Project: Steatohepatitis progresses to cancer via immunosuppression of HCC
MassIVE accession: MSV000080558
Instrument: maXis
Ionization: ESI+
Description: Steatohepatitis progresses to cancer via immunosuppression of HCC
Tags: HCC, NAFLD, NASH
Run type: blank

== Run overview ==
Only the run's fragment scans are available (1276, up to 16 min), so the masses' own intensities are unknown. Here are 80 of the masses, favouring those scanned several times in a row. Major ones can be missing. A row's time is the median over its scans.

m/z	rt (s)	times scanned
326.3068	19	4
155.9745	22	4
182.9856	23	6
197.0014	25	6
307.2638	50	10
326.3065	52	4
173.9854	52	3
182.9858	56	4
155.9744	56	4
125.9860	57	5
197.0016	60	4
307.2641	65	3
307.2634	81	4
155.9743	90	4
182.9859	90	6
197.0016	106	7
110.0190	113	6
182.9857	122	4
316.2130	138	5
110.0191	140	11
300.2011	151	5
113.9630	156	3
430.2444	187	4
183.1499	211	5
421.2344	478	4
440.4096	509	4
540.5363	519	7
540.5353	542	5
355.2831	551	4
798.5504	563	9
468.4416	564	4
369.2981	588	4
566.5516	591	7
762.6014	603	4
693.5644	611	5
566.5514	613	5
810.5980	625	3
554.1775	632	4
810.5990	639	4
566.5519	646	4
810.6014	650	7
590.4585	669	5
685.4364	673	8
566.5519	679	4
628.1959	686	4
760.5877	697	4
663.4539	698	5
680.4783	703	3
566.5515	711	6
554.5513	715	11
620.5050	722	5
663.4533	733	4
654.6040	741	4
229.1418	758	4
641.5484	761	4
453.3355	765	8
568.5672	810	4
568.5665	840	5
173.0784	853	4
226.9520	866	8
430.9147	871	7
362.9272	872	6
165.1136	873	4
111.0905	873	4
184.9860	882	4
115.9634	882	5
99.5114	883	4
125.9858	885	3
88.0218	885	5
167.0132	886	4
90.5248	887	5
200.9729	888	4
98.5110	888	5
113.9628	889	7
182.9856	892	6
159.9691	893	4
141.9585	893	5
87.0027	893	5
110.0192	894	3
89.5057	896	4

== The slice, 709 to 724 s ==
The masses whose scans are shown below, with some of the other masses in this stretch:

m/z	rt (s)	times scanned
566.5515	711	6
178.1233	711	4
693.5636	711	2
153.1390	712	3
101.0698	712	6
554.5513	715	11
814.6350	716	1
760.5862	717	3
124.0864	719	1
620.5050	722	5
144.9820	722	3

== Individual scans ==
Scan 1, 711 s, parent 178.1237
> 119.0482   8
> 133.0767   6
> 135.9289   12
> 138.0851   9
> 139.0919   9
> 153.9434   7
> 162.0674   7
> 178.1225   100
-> Ion formula C11H16NO+; adduct and structure open. This scan alone may not settle the call.

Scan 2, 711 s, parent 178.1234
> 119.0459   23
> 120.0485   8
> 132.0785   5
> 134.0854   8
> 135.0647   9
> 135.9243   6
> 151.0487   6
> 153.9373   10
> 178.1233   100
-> Ion formula C11H16NO+; adduct and structure open. This scan alone may not settle the call.

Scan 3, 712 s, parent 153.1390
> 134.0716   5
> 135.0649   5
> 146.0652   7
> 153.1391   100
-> Tentative composition C9H17N2+. This scan alone may not settle the call.

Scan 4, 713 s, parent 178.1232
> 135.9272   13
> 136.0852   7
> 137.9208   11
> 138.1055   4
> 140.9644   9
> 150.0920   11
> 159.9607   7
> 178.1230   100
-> Ion formula C11H16NO+; adduct and structure open. This scan alone may not settle the call.

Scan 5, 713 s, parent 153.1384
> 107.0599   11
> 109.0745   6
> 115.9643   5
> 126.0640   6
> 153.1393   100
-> Tentative composition C9H17N2+.

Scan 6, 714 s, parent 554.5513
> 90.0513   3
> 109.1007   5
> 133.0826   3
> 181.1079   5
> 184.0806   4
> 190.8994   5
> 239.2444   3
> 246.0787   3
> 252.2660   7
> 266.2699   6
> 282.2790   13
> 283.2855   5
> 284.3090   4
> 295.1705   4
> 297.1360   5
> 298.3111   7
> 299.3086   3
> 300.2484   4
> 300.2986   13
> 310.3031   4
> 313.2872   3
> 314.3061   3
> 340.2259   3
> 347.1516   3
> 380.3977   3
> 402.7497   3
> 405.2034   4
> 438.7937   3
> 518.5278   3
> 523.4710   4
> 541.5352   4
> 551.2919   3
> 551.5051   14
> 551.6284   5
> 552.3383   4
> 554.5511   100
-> Tentative composition C35H72NO3+. The call may need more than this one scan.

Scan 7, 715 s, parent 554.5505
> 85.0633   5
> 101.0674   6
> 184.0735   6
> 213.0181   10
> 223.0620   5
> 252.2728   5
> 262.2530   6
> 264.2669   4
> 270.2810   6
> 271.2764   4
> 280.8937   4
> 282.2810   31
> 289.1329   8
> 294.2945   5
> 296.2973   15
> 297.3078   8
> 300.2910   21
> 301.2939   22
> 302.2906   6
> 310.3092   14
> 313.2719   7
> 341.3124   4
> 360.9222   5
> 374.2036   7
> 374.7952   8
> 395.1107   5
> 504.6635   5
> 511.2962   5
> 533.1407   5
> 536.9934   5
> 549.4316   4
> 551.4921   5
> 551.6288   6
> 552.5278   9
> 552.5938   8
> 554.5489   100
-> Ranked ion formulas (unconfirmed): C35H72NO3+, score 0.42.

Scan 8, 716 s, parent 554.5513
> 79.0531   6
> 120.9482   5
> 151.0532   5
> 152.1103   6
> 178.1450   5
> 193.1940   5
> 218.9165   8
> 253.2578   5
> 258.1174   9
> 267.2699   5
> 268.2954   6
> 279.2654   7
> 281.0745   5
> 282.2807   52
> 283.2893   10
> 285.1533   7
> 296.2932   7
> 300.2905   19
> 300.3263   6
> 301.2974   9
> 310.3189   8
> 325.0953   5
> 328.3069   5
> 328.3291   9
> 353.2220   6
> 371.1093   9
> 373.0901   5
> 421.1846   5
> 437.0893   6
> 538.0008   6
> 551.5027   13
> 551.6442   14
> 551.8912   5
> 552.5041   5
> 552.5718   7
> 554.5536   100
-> Ranked ion formulas (unconfirmed): C35H72NO3+, score 0.37.

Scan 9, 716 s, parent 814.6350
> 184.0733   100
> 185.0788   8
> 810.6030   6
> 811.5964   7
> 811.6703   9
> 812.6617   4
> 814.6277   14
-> C46H89NO8P+; most likely C46H88NO8P as [M+H]+. No structure assigned. Confidence 0.91. Class: Glycerophospholipids.
Assigned peaks:
  184.0733 = C5H15NO4P+
  814.6277 = C46H89NO8P+ (precursor)

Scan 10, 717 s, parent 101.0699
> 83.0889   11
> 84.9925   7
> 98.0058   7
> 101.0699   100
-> Tentative composition C4H9N2O+. This scan alone may not settle the call.

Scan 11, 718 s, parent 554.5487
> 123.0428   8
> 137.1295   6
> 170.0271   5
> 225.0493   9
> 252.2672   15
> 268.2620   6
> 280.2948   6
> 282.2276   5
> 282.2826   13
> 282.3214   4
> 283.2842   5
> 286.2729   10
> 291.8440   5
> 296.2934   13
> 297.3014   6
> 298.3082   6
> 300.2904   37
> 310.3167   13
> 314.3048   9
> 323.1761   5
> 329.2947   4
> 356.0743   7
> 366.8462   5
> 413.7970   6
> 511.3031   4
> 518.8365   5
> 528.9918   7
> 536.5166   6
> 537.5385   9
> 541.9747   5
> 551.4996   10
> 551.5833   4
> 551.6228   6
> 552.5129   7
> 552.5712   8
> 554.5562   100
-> Ranked ion formulas (unconfirmed): C35H72NO3+, score 0.20.

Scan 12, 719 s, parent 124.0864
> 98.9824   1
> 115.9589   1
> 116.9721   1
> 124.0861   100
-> Tentative composition C6H10N3+. This scan alone may not settle the call.

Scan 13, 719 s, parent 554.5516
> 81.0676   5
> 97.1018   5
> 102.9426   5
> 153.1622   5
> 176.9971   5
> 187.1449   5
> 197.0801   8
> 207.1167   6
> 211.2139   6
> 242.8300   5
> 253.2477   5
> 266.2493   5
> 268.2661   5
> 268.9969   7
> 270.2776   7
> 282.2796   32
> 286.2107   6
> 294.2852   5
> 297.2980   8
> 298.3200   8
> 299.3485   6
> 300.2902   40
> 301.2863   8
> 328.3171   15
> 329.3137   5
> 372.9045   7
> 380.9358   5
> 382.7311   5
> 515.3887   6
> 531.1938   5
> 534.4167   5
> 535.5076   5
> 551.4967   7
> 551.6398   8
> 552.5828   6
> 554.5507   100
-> Ranked ion formulas (unconfirmed): C35H72NO3+, score 0.51. The first would be C35H71NO3 as [M+H]+. Under C35H72NO3+: assigned ions: 328.3171 C20H42NO2+, 301.2863 C22H37+, 300.2902 C18H38NO2+, 282.2796 C18H36NO+, 270.2776 C17H36NO+, 268.2661 C17H34NO+, 266.2493 C17H32NO+, 153.1622 C11H21+, 97.1018 C7H13+.

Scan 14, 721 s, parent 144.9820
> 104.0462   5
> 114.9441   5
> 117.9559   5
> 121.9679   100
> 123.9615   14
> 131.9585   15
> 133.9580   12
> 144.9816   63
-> Reads as inorganic or metal-containing ion. Confidence 0.80.

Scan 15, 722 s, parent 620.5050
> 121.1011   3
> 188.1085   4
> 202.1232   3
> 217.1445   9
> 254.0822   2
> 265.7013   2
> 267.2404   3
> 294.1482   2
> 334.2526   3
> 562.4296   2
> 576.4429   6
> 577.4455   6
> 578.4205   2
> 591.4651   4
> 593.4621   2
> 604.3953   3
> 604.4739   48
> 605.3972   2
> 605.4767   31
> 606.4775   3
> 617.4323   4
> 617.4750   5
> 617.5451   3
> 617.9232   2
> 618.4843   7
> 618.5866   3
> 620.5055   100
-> Ranked ion formulas (unconfirmed): C41H66NO3+, score 0.42; C34H71NO6P+, score 0.13.

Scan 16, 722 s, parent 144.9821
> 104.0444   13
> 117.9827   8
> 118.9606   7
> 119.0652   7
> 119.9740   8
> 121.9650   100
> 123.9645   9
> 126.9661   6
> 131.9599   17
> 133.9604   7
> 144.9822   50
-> Reads as inorganic or metal-containing ion. Confidence 0.80.

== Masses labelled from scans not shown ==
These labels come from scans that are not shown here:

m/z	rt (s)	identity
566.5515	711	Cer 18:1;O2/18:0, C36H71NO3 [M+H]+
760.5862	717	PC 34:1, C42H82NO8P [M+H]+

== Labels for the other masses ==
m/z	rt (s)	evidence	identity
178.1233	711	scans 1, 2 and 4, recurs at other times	probably C11H16NO+ (perhaps background, or a peak's tail)
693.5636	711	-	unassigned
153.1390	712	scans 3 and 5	tentatively C9H17N2+
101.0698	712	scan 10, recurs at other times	tentatively C4H9N2O+ (perhaps background, or a peak's tail)
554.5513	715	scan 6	tentatively C35H72NO3+
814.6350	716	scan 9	probably C46H88NO8P [M+H]+
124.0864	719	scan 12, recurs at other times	tentatively C6H10N3+ (perhaps background, or a peak's tail)
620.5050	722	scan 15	unassigned
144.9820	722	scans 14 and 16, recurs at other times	probably an inorganic or metal-containing ion (perhaps background, or a peak's tail)